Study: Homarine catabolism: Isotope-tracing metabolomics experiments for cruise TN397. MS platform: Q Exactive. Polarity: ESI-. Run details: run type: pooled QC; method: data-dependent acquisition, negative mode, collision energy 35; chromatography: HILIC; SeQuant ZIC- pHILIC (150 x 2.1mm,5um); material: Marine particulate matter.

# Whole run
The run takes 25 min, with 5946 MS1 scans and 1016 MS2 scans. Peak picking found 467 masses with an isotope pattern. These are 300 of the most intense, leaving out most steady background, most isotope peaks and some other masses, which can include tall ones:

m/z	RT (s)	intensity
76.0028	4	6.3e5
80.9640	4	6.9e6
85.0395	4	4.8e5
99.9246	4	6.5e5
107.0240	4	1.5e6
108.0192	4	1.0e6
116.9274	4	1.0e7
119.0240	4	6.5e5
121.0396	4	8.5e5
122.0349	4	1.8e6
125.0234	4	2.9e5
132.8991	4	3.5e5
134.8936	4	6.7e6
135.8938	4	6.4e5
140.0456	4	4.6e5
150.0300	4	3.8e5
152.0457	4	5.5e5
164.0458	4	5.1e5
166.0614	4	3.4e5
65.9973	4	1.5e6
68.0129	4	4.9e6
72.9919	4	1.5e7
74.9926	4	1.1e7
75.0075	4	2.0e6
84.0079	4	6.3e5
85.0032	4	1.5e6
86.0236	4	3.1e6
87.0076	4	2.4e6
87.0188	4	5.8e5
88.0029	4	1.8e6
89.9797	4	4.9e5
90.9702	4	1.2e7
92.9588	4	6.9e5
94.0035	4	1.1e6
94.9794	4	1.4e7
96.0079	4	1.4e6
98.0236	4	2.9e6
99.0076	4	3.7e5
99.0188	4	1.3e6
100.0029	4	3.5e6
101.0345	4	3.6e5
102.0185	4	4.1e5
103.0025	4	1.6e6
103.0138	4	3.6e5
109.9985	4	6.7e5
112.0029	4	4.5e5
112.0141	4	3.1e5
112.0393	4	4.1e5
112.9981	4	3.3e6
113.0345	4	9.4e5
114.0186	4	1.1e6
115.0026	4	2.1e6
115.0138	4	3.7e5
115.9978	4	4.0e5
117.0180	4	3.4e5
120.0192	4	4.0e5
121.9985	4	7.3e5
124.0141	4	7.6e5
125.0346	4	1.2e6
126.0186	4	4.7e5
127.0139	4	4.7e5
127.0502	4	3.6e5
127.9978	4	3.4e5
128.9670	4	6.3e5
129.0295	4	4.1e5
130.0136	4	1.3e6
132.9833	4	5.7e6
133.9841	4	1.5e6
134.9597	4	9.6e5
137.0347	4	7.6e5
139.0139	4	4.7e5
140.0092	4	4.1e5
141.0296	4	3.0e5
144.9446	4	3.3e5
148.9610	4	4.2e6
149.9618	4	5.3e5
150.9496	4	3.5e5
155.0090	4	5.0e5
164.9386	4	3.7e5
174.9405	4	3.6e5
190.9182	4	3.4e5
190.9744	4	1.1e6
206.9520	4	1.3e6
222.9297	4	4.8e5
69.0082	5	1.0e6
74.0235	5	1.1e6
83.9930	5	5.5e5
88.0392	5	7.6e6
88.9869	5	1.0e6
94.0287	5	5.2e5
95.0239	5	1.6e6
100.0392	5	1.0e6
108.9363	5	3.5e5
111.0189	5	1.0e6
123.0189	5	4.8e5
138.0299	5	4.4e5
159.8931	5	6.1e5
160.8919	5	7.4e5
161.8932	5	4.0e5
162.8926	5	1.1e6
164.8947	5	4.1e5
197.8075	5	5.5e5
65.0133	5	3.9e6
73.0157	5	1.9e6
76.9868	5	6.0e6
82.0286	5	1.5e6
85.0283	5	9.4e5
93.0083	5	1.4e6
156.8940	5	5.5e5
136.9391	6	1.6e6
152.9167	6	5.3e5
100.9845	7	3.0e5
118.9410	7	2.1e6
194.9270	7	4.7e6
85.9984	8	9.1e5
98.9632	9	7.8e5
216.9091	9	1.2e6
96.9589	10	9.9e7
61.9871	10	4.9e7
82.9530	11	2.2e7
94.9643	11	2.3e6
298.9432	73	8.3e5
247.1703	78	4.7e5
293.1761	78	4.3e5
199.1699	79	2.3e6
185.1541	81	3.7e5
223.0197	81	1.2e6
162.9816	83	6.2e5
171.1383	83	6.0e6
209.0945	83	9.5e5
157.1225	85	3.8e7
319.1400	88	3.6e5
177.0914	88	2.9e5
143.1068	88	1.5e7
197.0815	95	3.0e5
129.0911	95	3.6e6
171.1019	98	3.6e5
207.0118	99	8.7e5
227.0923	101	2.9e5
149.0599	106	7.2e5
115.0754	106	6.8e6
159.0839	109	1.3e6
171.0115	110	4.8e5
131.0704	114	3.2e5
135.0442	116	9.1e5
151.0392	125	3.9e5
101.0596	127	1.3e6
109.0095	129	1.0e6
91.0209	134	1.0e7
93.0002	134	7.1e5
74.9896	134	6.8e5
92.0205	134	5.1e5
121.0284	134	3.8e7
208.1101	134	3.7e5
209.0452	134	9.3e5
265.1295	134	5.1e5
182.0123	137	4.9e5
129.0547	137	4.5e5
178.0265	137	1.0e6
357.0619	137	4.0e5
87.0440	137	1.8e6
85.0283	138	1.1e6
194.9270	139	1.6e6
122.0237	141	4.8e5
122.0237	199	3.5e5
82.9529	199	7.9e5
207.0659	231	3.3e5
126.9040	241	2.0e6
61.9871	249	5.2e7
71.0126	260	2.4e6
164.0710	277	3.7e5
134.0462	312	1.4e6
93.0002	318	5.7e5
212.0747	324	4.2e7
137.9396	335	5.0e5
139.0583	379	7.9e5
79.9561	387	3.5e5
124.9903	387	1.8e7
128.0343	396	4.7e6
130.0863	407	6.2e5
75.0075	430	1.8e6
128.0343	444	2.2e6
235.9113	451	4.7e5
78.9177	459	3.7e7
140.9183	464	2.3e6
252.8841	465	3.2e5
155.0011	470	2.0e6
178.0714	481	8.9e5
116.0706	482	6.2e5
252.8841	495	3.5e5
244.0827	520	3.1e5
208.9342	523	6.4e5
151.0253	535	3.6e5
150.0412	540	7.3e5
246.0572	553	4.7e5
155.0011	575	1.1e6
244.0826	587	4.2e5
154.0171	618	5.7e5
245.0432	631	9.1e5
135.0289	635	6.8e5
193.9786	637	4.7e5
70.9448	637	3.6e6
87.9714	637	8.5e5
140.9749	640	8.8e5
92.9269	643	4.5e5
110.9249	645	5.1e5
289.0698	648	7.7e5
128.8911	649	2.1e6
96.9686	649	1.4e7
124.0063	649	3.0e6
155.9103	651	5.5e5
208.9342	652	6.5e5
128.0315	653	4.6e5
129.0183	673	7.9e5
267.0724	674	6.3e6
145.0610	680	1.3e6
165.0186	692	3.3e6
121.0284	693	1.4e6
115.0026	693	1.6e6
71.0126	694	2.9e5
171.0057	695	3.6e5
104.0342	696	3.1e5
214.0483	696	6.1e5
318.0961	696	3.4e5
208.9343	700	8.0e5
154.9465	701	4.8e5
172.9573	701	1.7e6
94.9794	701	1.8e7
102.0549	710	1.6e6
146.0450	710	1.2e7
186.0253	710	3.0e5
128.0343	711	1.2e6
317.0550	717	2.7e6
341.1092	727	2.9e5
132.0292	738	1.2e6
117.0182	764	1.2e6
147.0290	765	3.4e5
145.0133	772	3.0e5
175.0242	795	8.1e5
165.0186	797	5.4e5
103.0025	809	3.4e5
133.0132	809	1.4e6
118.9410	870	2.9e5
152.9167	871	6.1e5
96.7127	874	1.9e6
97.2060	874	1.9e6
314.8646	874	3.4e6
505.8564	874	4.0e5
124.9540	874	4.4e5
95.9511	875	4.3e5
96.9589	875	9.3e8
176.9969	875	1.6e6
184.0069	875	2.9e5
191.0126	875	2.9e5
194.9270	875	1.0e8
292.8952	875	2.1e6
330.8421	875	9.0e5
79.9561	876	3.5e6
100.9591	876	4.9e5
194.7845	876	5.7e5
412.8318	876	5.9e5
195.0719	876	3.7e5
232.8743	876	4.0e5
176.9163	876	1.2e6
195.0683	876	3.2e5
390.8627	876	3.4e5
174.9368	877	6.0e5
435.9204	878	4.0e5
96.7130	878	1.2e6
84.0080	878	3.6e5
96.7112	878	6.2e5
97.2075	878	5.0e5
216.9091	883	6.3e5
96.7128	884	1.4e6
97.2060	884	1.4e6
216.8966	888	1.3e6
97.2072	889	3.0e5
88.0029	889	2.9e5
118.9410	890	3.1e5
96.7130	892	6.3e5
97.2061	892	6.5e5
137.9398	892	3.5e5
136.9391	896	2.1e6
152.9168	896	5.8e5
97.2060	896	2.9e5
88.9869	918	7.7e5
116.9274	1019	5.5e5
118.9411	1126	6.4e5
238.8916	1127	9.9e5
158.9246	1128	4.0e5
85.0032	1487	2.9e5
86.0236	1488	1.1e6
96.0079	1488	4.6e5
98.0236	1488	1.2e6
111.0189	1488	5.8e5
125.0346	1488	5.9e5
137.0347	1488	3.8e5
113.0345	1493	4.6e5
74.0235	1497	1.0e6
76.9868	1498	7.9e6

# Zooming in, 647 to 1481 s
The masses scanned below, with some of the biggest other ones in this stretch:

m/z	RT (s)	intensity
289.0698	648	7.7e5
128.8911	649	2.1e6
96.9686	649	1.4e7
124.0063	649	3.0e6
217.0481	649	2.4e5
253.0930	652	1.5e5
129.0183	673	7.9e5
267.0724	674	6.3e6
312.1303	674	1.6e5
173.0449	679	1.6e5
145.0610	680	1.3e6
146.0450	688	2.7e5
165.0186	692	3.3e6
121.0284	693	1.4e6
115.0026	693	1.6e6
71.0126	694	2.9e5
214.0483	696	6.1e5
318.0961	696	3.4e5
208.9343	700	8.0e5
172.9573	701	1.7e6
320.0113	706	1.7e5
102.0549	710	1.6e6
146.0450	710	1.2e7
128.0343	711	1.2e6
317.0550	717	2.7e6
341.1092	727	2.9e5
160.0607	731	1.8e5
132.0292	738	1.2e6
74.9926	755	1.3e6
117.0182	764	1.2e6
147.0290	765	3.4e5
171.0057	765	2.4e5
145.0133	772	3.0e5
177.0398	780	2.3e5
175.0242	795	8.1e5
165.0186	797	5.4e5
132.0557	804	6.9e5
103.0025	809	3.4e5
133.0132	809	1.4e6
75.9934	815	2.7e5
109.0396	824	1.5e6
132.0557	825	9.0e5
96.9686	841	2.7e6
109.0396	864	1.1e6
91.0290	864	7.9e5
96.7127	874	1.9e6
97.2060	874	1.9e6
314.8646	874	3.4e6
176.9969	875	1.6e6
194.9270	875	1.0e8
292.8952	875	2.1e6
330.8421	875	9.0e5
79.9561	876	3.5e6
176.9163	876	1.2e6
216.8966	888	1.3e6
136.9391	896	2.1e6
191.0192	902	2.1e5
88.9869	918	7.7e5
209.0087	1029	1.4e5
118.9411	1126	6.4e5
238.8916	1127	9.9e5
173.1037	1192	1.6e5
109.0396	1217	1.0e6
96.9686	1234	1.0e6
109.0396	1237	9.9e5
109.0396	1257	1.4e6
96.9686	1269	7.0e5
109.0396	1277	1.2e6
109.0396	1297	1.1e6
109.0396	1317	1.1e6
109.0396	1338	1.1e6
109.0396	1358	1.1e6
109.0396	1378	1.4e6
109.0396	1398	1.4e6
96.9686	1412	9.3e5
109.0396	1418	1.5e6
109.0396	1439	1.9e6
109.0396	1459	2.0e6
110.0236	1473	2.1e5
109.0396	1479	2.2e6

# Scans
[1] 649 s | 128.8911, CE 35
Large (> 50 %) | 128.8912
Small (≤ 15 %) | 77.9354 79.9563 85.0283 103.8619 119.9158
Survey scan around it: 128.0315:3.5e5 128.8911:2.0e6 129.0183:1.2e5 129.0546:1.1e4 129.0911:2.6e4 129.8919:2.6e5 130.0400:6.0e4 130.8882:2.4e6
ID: Likely inorganic or metal-containing ion. Estimated probability 0.65.

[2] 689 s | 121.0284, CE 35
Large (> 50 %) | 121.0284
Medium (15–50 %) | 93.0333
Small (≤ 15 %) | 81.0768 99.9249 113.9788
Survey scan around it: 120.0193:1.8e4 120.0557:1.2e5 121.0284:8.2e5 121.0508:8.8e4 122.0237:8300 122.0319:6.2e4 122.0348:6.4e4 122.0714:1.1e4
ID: Tentative composition C7H5O2-.

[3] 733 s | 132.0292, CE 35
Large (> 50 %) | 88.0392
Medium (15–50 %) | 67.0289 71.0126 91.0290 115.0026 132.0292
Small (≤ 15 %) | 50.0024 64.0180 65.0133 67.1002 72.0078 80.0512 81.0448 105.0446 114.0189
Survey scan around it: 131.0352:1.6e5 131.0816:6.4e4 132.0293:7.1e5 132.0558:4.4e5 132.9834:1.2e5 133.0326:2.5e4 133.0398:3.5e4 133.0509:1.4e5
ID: Ion formula C4H6NO4-; adduct and structure open. This scan alone may not settle the call. Estimated probability 0.91.
Peak formulas, by exact mass: 71.0126 C3H3O2- (loss of CH3NO2); 88.0392 C3H6NO2- (loss of CO2); 114.0189 C4H4NO3- (loss of H2O); 115.0026 C4H3O4- (loss of NH3); 132.0292 C4H6NO4- (precursor)

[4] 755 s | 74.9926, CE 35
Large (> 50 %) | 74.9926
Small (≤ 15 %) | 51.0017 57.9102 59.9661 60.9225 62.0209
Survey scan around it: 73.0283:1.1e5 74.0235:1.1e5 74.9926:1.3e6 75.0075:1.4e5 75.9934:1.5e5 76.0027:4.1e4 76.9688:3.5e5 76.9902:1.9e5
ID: Likely inorganic or metal-containing ion. Estimated probability 0.65.

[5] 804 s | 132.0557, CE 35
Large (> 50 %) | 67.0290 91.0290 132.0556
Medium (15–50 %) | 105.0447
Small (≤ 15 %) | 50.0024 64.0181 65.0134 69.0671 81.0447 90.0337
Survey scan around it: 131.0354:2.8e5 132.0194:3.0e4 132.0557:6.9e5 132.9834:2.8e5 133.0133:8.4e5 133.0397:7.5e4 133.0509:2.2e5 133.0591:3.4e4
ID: Tentative composition C7H6N3-. This spectrum alone may not be enough to confirm it. Estimated probability 0.76.
Peak formulas, by exact mass: 50.0024 C3N- (loss of C4H6N2); 64.0181 C4H2N- (loss of C3H4N2); 65.0134 C3HN2- (loss of C4H5N); 67.0290 C3H3N2- (loss of C4H3N); 91.0290 C5H3N2- (loss of C2H3N); 105.0447 C6H5N2- (loss of HCN); 132.0556 C7H6N3- (precursor)

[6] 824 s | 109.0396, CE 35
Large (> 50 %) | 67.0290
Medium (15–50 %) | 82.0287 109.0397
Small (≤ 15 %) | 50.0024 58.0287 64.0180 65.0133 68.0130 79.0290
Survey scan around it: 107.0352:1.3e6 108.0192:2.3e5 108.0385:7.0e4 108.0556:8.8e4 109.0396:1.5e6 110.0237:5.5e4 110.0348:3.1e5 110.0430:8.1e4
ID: Tentative composition C5H5N2O-. This spectrum alone may not be enough to confirm it. Estimated probability 0.81.
Peak formulas, by exact mass: 50.0024 C3N- (loss of C2H5NO); 64.0180 C4H2N- (loss of CH3NO); 67.0290 C3H3N2- (loss of C2H2O); 68.0130 C3H2NO- (loss of C2H3N); 79.0290 C4H3N2- (loss of CH2O); 82.0287 C4H4NO- (loss of HCN); 109.0397 C5H5N2O- (precursor)

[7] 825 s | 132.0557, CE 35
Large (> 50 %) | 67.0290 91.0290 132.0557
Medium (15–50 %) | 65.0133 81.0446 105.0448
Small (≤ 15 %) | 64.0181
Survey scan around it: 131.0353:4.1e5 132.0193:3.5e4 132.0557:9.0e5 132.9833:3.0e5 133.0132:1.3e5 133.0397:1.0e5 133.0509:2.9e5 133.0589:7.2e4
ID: Tentative composition C7H6N3-. This spectrum alone may not be enough to confirm it. Estimated probability 0.76.
Peak formulas, by exact mass: 64.0181 C4H2N- (loss of C3H4N2); 65.0133 C3HN2- (loss of C4H5N); 67.0290 C3H3N2- (loss of C4H3N); 91.0290 C5H3N2- (loss of C2H3N); 105.0448 C6H5N2- (loss of HCN); 132.0557 C7H6N3- (precursor)

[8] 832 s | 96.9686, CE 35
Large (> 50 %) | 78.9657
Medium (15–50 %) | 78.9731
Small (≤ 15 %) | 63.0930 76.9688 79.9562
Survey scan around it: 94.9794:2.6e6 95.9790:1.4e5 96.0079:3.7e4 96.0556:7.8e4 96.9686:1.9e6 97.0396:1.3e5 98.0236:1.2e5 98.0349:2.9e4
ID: Likely inorganic or metal-containing ion. Estimated probability 0.80.

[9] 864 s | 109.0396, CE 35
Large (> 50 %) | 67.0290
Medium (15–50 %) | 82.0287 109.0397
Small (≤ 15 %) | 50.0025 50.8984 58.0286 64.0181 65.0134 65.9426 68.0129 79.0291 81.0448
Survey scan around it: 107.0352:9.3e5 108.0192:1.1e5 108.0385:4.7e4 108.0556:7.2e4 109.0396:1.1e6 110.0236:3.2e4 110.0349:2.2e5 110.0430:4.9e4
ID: Ion C5H5N2O-, likely [M-H]- of C5H6N2O; structure open. This scan alone may not settle the call. Estimated probability 0.91.
Peak formulas, by exact mass: 50.0025 C3N- (loss of C2H5NO); 64.0181 C4H2N- (loss of CH3NO); 65.0134 C3HN2- (loss of C2H4O); 67.0290 C3H3N2- (loss of C2H2O); 68.0129 C3H2NO- (loss of C2H3N); 79.0291 C4H3N2- (loss of CH2O); 82.0287 C4H4NO- (loss of HCN); 109.0397 C5H5N2O- (precursor)
Structure candidates for C5H6N2O [M-H]-, most likely first: N-[(Z)-2-cyanoethenyl]acetamide, CC(=O)NC=CC#N: 0.45; N-(1-cyanoethenyl)acetamide, C=C(C#N)NC(C)=O: 0.11; 1-Acetylimidazole, CC(=O)n1ccnc1: 0.03; none of these: 0.41

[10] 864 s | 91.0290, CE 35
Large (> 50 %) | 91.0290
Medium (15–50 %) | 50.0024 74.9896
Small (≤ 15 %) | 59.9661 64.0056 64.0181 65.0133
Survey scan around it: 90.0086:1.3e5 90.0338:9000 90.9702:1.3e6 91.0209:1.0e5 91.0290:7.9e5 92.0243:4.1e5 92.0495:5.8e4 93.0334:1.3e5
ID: Tentative composition C5H3N2-. Another ion of the same compound would help confirm this. Estimated probability 0.55. The spectrum may be mixed.
Peak formulas, by exact mass: 50.0024 C3N- (loss of C2H3N); 64.0181 C4H2N- (loss of HCN); 65.0133 C3HN2- (loss of C2H2); 91.0290 C5H3N2- (precursor)

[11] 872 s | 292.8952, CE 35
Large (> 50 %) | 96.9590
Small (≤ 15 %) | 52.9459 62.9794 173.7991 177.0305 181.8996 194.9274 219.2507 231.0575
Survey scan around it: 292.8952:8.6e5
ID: Likely inorganic or metal-containing ion. Estimated probability 0.65.

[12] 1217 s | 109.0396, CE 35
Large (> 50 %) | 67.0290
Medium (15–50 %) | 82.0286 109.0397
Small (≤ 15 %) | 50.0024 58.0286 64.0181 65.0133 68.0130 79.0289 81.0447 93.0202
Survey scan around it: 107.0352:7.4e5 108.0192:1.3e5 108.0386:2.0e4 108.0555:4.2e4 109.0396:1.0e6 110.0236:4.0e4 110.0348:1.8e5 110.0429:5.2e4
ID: Tentative composition C5H5N2O-. This spectrum alone may not be enough to confirm it. Estimated probability 0.80.
Peak formulas, by exact mass: 50.0024 C3N- (loss of C2H5NO); 64.0181 C4H2N- (loss of CH3NO); 65.0133 C3HN2- (loss of C2H4O); 67.0290 C3H3N2- (loss of C2H2O); 68.0130 C3H2NO- (loss of C2H3N); 79.0289 C4H3N2- (loss of CH2O); 82.0286 C4H4NO- (loss of HCN); 109.0397 C5H5N2O- (precursor)

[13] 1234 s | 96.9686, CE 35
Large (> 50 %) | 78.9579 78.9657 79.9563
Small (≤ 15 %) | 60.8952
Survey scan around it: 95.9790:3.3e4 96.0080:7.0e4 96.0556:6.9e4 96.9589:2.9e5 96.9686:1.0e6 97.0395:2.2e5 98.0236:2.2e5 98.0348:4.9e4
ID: Likely inorganic or metal-containing ion. Estimated probability 0.80.

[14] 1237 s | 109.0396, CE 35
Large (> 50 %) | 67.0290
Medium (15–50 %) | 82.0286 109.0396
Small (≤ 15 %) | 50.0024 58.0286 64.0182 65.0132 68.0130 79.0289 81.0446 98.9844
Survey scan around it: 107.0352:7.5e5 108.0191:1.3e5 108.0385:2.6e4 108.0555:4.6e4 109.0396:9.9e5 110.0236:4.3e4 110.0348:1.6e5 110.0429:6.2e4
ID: Tentative composition C5H5N2O-. This spectrum alone may not be enough to confirm it. Estimated probability 0.81.
Peak formulas, by exact mass: 50.0024 C3N- (loss of C2H5NO); 64.0182 C4H2N- (loss of CH3NO); 65.0132 C3HN2- (loss of C2H4O); 67.0290 C3H3N2- (loss of C2H2O); 68.0130 C3H2NO- (loss of C2H3N); 79.0289 C4H3N2- (loss of CH2O); 81.0446 C4H5N2- (loss of CO); 82.0286 C4H4NO- (loss of HCN); 109.0396 C5H5N2O- (precursor)

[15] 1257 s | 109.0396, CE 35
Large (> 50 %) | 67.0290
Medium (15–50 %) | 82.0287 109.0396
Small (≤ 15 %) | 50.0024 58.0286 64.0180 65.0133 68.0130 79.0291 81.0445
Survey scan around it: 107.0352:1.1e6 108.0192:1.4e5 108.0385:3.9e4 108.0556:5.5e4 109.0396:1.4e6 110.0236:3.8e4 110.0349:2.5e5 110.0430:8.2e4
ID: Tentative composition C5H5N2O-. This spectrum alone may not be enough to confirm it. Estimated probability 0.79.
Peak formulas, by exact mass: 50.0024 C3N- (loss of C2H5NO); 65.0133 C3HN2- (loss of C2H4O); 67.0290 C3H3N2- (loss of C2H2O); 68.0130 C3H2NO- (loss of C2H3N); 79.0291 C4H3N2- (loss of CH2O); 82.0287 C4H4NO- (loss of HCN); 109.0396 C5H5N2O- (precursor)

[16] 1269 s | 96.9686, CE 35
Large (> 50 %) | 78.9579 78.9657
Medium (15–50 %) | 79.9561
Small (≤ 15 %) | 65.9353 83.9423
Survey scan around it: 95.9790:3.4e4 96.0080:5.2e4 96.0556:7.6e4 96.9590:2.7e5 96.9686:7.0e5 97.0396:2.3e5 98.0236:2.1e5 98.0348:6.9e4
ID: Likely inorganic or metal-containing ion. Estimated probability 0.80.

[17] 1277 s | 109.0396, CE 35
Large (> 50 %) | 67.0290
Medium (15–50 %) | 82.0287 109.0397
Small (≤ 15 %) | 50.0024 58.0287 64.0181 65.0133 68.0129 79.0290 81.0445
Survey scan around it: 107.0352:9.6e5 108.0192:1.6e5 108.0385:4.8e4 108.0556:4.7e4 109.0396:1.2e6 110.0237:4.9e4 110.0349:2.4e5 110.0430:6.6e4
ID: Tentative composition C5H5N2O-. This spectrum alone may not be enough to confirm it. Estimated probability 0.80.
Peak formulas, by exact mass: 50.0024 C3N- (loss of C2H5NO); 64.0181 C4H2N- (loss of CH3NO); 65.0133 C3HN2- (loss of C2H4O); 67.0290 C3H3N2- (loss of C2H2O); 68.0129 C3H2NO- (loss of C2H3N); 79.0290 C4H3N2- (loss of CH2O); 82.0287 C4H4NO- (loss of HCN); 109.0397 C5H5N2O- (precursor)

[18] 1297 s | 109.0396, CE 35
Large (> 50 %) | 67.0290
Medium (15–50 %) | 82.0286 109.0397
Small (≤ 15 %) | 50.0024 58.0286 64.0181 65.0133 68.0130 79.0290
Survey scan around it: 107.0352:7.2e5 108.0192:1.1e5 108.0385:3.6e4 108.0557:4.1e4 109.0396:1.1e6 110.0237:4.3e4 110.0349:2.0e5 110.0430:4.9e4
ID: Tentative composition C5H5N2O-. This spectrum alone may not be enough to confirm it. Estimated probability 0.79.
Peak formulas, by exact mass: 50.0024 C3N- (loss of C2H5NO); 64.0181 C4H2N- (loss of CH3NO); 65.0133 C3HN2- (loss of C2H4O); 67.0290 C3H3N2- (loss of C2H2O); 68.0130 C3H2NO- (loss of C2H3N); 79.0290 C4H3N2- (loss of CH2O); 82.0286 C4H4NO- (loss of HCN); 109.0397 C5H5N2O- (precursor)

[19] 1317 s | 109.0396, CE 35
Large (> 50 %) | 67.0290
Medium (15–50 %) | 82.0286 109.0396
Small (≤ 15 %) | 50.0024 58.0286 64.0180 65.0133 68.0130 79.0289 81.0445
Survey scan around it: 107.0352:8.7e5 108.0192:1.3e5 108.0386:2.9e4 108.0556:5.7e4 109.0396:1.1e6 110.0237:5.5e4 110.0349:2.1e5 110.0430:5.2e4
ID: Tentative composition C5H5N2O-. This spectrum alone may not be enough to confirm it. Estimated probability 0.80.
Peak formulas, by exact mass: 50.0024 C3N- (loss of C2H5NO); 64.0180 C4H2N- (loss of CH3NO); 65.0133 C3HN2- (loss of C2H4O); 67.0290 C3H3N2- (loss of C2H2O); 68.0130 C3H2NO- (loss of C2H3N); 79.0289 C4H3N2- (loss of CH2O); 82.0286 C4H4NO- (loss of HCN); 109.0396 C5H5N2O- (precursor)

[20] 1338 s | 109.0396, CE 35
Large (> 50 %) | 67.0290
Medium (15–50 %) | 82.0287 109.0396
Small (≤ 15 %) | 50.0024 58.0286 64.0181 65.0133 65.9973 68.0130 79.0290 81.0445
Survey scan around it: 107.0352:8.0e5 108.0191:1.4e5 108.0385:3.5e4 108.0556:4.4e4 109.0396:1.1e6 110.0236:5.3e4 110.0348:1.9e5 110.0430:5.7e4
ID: Tentative composition C5H5N2O-. This spectrum alone may not be enough to confirm it. Estimated probability 0.79.
Peak formulas, by exact mass: 50.0024 C3N- (loss of C2H5NO); 64.0181 C4H2N- (loss of CH3NO); 65.0133 C3HN2- (loss of C2H4O); 67.0290 C3H3N2- (loss of C2H2O); 68.0130 C3H2NO- (loss of C2H3N); 82.0287 C4H4NO- (loss of HCN); 109.0396 C5H5N2O- (precursor)

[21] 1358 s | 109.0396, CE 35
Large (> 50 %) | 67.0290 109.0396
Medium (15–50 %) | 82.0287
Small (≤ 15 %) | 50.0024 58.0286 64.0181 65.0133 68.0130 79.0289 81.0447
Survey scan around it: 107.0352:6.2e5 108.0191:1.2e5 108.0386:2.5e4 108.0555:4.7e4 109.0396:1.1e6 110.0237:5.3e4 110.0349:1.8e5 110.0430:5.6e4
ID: Tentative composition C5H5N2O-. This spectrum alone may not be enough to confirm it. Estimated probability 0.80.
Peak formulas, by exact mass: 50.0024 C3N- (loss of C2H5NO); 64.0181 C4H2N- (loss of CH3NO); 65.0133 C3HN2- (loss of C2H4O); 67.0290 C3H3N2- (loss of C2H2O); 68.0130 C3H2NO- (loss of C2H3N); 79.0289 C4H3N2- (loss of CH2O); 82.0287 C4H4NO- (loss of HCN); 109.0396 C5H5N2O- (precursor)

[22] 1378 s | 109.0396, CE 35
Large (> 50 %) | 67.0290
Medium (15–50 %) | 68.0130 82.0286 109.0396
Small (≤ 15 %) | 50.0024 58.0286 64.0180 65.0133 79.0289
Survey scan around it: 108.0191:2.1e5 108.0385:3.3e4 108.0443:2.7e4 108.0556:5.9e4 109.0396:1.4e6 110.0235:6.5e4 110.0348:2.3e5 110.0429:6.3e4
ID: Tentative composition C5H5N2O-. This spectrum alone may not be enough to confirm it. Estimated probability 0.80.
Peak formulas, by exact mass: 50.0024 C3N- (loss of C2H5NO); 64.0180 C4H2N- (loss of CH3NO); 65.0133 C3HN2- (loss of C2H4O); 67.0290 C3H3N2- (loss of C2H2O); 68.0130 C3H2NO- (loss of C2H3N); 79.0289 C4H3N2- (loss of CH2O); 82.0286 C4H4NO- (loss of HCN); 109.0396 C5H5N2O- (precursor)

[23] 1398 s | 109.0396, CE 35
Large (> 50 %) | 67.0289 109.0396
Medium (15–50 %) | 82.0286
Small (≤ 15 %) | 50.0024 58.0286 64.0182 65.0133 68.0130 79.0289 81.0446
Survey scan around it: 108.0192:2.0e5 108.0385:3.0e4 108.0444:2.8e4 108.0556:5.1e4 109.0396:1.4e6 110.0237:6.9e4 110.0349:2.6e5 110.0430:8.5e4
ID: Tentative composition C5H5N2O-. This spectrum alone may not be enough to confirm it. Estimated probability 0.81.
Peak formulas, by exact mass: 50.0024 C3N- (loss of C2H5NO); 64.0182 C4H2N- (loss of CH3NO); 65.0133 C3HN2- (loss of C2H4O); 67.0289 C3H3N2- (loss of C2H2O); 68.0130 C3H2NO- (loss of C2H3N); 79.0289 C4H3N2- (loss of CH2O); 82.0286 C4H4NO- (loss of HCN); 109.0396 C5H5N2O- (precursor)

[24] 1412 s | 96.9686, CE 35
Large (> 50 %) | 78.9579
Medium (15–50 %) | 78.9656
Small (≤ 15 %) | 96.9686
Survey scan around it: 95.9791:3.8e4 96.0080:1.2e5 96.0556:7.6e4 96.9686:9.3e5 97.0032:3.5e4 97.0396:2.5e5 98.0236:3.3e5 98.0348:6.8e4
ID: Likely inorganic or metal-containing ion. This scan alone may not settle the call. Estimated probability 0.78.

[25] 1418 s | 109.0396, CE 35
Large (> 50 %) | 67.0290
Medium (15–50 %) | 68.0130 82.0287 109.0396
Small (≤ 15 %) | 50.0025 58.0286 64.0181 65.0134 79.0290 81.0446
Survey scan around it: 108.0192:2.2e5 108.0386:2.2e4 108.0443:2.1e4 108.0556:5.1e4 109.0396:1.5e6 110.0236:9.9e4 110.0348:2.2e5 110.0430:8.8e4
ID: Tentative composition C5H5N2O-. This spectrum alone may not be enough to confirm it. Estimated probability 0.81.
Peak formulas, by exact mass: 50.0025 C3N- (loss of C2H5NO); 64.0181 C4H2N- (loss of CH3NO); 65.0134 C3HN2- (loss of C2H4O); 67.0290 C3H3N2- (loss of C2H2O); 68.0130 C3H2NO- (loss of C2H3N); 79.0290 C4H3N2- (loss of CH2O); 82.0287 C4H4NO- (loss of HCN); 109.0396 C5H5N2O- (precursor)

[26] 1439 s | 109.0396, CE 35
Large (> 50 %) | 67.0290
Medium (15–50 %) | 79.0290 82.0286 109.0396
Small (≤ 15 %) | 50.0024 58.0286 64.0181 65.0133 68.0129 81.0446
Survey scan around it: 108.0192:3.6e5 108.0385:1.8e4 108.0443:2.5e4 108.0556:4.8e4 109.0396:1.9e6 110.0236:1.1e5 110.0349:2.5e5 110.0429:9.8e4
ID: Tentative composition C5H5N2O-. This spectrum alone may not be enough to confirm it. Estimated probability 0.80.
Peak formulas, by exact mass: 50.0024 C3N- (loss of C2H5NO); 64.0181 C4H2N- (loss of CH3NO); 65.0133 C3HN2- (loss of C2H4O); 67.0290 C3H3N2- (loss of C2H2O); 68.0129 C3H2NO- (loss of C2H3N); 79.0290 C4H3N2- (loss of CH2O); 82.0286 C4H4NO- (loss of HCN); 109.0396 C5H5N2O- (precursor)

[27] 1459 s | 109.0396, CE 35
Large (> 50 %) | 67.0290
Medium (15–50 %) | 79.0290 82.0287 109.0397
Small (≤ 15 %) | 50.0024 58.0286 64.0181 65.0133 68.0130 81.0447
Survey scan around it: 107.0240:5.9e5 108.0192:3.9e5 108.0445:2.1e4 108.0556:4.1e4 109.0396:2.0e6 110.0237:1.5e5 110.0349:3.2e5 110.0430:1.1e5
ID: Tentative composition C5H5N2O-. This spectrum alone may not be enough to confirm it. Estimated probability 0.80.
Peak formulas, by exact mass: 50.0024 C3N- (loss of C2H5NO); 64.0181 C4H2N- (loss of CH3NO); 65.0133 C3HN2- (loss of C2H4O); 67.0290 C3H3N2- (loss of C2H2O); 68.0130 C3H2NO- (loss of C2H3N); 79.0290 C4H3N2- (loss of CH2O); 82.0287 C4H4NO- (loss of HCN); 109.0397 C5H5N2O- (precursor)

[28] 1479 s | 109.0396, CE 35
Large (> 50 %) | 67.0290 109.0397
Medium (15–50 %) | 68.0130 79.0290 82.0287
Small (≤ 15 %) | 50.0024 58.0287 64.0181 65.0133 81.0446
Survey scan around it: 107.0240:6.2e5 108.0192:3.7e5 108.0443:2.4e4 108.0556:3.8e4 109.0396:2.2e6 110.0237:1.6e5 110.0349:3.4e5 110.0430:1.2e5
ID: Tentative composition C5H5N2O-. This spectrum alone may not be enough to confirm it. Estimated probability 0.80.
Peak formulas, by exact mass: 50.0024 C3N- (loss of C2H5NO); 64.0181 C4H2N- (loss of CH3NO); 65.0133 C3HN2- (loss of C2H4O); 67.0290 C3H3N2- (loss of C2H2O); 68.0130 C3H2NO- (loss of C2H3N); 79.0290 C4H3N2- (loss of CH2O); 82.0287 C4H4NO- (loss of HCN); 109.0397 C5H5N2O- (precursor)

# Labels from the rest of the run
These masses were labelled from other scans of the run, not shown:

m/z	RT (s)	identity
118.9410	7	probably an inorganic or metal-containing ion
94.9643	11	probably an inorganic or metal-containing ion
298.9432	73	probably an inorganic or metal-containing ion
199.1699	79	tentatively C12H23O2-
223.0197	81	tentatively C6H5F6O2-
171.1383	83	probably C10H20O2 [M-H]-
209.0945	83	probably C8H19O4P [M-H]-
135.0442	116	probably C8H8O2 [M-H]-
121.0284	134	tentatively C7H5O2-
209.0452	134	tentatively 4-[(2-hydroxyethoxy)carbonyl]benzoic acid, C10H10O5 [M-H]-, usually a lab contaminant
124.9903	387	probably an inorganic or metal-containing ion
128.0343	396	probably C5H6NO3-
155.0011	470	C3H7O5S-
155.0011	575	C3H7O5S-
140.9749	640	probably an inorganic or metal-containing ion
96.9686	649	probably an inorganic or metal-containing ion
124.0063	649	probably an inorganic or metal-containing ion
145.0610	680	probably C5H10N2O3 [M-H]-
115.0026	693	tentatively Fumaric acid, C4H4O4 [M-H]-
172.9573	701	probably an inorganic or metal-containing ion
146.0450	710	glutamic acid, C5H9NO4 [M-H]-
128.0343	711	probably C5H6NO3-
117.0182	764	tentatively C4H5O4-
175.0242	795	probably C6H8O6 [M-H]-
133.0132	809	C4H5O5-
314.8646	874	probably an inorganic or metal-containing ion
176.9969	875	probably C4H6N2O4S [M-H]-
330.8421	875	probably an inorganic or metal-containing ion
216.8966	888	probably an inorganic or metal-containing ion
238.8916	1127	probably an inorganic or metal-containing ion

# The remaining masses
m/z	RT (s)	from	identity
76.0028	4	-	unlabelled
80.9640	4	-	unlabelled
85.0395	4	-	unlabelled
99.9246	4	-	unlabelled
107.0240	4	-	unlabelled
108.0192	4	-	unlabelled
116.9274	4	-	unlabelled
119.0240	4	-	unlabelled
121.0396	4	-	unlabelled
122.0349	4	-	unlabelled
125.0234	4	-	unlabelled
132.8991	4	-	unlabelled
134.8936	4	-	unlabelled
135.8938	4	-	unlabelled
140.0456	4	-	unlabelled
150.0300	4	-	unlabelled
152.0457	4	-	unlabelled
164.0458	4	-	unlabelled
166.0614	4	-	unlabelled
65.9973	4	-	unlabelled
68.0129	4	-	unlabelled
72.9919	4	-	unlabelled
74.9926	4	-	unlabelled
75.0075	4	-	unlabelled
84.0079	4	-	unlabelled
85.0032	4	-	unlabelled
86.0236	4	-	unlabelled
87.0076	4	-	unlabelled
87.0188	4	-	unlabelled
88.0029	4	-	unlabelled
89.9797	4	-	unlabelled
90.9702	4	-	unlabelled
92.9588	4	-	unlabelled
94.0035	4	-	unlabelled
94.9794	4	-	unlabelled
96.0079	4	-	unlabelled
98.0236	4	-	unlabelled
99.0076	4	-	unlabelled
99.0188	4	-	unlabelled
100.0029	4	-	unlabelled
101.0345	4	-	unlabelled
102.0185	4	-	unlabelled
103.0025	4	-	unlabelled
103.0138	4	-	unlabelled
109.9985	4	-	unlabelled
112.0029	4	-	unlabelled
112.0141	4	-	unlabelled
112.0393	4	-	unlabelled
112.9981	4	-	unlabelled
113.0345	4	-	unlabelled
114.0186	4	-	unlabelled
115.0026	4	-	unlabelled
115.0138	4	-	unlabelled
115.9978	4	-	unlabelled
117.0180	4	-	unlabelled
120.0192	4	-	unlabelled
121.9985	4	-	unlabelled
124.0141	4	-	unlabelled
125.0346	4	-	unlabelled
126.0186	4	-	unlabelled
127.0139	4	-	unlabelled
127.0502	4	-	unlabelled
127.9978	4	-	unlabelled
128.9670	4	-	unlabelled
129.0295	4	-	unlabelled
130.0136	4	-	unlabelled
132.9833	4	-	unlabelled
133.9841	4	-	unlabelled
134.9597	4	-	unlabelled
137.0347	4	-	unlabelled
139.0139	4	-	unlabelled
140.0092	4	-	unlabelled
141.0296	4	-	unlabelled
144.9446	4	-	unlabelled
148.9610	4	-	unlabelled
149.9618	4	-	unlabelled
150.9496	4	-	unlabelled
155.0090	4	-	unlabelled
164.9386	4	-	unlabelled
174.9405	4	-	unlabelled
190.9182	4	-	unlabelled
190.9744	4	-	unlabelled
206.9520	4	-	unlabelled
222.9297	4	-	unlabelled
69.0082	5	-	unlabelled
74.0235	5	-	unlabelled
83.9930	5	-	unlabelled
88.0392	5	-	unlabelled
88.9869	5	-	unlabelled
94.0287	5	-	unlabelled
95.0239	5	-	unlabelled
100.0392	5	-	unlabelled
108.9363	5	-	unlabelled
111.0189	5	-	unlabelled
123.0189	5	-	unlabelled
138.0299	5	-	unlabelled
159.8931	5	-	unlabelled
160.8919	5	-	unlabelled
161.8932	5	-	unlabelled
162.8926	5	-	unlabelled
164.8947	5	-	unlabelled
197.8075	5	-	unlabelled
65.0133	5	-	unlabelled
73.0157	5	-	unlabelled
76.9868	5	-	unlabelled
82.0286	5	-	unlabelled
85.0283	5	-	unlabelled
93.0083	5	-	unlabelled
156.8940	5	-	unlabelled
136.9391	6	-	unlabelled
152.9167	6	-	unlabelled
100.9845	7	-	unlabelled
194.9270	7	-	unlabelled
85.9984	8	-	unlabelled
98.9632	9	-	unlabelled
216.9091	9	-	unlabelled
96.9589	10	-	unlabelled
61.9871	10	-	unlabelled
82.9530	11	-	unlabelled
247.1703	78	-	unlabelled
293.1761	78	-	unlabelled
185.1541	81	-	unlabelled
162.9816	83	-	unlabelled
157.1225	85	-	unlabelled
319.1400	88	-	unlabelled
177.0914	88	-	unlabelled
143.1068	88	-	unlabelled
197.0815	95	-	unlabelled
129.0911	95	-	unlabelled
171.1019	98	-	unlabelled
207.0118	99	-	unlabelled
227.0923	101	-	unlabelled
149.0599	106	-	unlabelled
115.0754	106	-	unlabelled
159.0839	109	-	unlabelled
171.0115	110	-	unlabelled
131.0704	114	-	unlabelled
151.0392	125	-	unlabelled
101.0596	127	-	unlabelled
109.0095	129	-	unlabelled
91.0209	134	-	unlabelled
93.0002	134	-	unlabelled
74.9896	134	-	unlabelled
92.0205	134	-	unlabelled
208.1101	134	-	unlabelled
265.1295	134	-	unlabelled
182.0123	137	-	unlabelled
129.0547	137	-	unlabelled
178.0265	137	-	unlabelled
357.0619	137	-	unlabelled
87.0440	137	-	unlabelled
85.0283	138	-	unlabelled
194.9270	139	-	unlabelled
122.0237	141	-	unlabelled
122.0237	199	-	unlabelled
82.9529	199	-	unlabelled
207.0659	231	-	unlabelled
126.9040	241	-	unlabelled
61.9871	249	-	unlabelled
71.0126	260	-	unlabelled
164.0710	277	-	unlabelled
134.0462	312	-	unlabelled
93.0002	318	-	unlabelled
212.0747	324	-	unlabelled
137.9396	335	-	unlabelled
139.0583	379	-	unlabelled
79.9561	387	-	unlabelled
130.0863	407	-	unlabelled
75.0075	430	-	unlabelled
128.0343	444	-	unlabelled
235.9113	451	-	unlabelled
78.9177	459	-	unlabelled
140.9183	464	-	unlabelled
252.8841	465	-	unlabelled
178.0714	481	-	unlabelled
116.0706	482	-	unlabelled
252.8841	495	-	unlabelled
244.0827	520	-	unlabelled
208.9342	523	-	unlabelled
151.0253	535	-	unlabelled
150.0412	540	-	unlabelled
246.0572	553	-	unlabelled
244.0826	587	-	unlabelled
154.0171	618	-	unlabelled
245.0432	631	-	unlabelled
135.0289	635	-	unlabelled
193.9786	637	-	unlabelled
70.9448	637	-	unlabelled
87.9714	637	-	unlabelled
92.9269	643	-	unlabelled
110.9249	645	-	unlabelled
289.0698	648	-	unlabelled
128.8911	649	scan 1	probably an inorganic or metal-containing ion
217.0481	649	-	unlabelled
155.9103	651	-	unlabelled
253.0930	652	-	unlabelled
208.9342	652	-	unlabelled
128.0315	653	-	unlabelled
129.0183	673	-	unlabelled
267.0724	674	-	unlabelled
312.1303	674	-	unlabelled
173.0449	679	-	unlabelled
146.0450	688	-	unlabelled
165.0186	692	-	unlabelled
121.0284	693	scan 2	tentatively C7H5O2-
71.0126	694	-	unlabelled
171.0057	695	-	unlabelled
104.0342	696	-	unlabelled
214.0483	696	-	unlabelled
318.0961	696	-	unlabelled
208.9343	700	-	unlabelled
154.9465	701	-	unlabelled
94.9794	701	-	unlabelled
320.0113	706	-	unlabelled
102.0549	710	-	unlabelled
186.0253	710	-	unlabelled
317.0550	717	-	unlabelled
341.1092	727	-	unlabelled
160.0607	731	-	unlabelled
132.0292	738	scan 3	probably C4H6NO4-
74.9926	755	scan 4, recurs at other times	probably an inorganic or metal-containing ion (perhaps background, or a peak's tail)
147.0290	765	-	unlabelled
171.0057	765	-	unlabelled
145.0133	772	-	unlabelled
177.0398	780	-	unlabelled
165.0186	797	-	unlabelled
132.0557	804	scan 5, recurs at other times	tentatively C7H6N3- (perhaps background, or a peak's tail)
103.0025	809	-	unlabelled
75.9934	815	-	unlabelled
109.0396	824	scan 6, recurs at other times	tentatively C5H5N2O- (perhaps background, or a peak's tail)
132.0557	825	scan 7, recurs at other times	tentatively C7H6N3- (perhaps background, or a peak's tail)
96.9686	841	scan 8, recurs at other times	probably an inorganic or metal-containing ion (perhaps background, or a peak's tail)
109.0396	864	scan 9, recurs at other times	probably C5H6N2O [M-H]- (perhaps background, or a peak's tail)
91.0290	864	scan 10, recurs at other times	tentatively C5H3N2- (the spectrum may be mixed) (perhaps background, or a peak's tail)
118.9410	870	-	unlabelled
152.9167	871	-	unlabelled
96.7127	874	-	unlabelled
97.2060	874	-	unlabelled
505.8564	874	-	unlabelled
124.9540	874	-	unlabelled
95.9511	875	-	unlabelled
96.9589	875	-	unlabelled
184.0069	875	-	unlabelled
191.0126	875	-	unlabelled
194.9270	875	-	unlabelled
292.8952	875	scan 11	probably an inorganic or metal-containing ion
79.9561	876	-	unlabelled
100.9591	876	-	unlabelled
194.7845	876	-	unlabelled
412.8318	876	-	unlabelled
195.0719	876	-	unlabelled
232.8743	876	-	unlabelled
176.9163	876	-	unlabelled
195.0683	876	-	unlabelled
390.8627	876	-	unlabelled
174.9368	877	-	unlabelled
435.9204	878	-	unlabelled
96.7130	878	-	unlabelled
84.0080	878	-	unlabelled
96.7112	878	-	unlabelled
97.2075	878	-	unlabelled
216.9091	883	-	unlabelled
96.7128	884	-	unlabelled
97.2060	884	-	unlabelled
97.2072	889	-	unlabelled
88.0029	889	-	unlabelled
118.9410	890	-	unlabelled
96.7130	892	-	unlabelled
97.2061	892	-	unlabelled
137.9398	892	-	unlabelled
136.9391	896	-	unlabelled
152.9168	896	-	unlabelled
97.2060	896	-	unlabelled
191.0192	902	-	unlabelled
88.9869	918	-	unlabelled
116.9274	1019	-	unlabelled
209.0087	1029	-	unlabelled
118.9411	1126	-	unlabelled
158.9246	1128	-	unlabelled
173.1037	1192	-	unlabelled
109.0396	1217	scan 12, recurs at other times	tentatively C5H5N2O- (perhaps background, or a peak's tail)
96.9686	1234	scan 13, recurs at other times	probably an inorganic or metal-containing ion (perhaps background, or a peak's tail)
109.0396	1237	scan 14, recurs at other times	tentatively C5H5N2O- (perhaps background, or a peak's tail)
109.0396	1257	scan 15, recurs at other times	tentatively C5H5N2O- (perhaps background, or a peak's tail)
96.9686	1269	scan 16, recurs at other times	probably an inorganic or metal-containing ion (perhaps background, or a peak's tail)
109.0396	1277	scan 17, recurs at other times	tentatively C5H5N2O- (perhaps background, or a peak's tail)
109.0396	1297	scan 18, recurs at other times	tentatively C5H5N2O- (perhaps background, or a peak's tail)
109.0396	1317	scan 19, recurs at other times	tentatively C5H5N2O- (perhaps background, or a peak's tail)
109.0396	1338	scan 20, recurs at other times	tentatively C5H5N2O- (perhaps background, or a peak's tail)
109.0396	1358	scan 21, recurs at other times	tentatively C5H5N2O- (perhaps background, or a peak's tail)
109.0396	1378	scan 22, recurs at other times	tentatively C5H5N2O- (perhaps background, or a peak's tail)
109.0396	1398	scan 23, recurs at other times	tentatively C5H5N2O- (perhaps background, or a peak's tail)
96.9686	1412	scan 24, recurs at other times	probably an inorganic or metal-containing ion (perhaps background, or a peak's tail)
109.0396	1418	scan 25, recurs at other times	tentatively C5H5N2O- (perhaps background, or a peak's tail)
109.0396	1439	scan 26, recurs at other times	tentatively C5H5N2O- (perhaps background, or a peak's tail)
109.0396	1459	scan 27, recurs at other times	tentatively C5H5N2O- (perhaps background, or a peak's tail)
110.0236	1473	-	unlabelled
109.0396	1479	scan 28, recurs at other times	tentatively C5H5N2O- (perhaps background, or a peak's tail)
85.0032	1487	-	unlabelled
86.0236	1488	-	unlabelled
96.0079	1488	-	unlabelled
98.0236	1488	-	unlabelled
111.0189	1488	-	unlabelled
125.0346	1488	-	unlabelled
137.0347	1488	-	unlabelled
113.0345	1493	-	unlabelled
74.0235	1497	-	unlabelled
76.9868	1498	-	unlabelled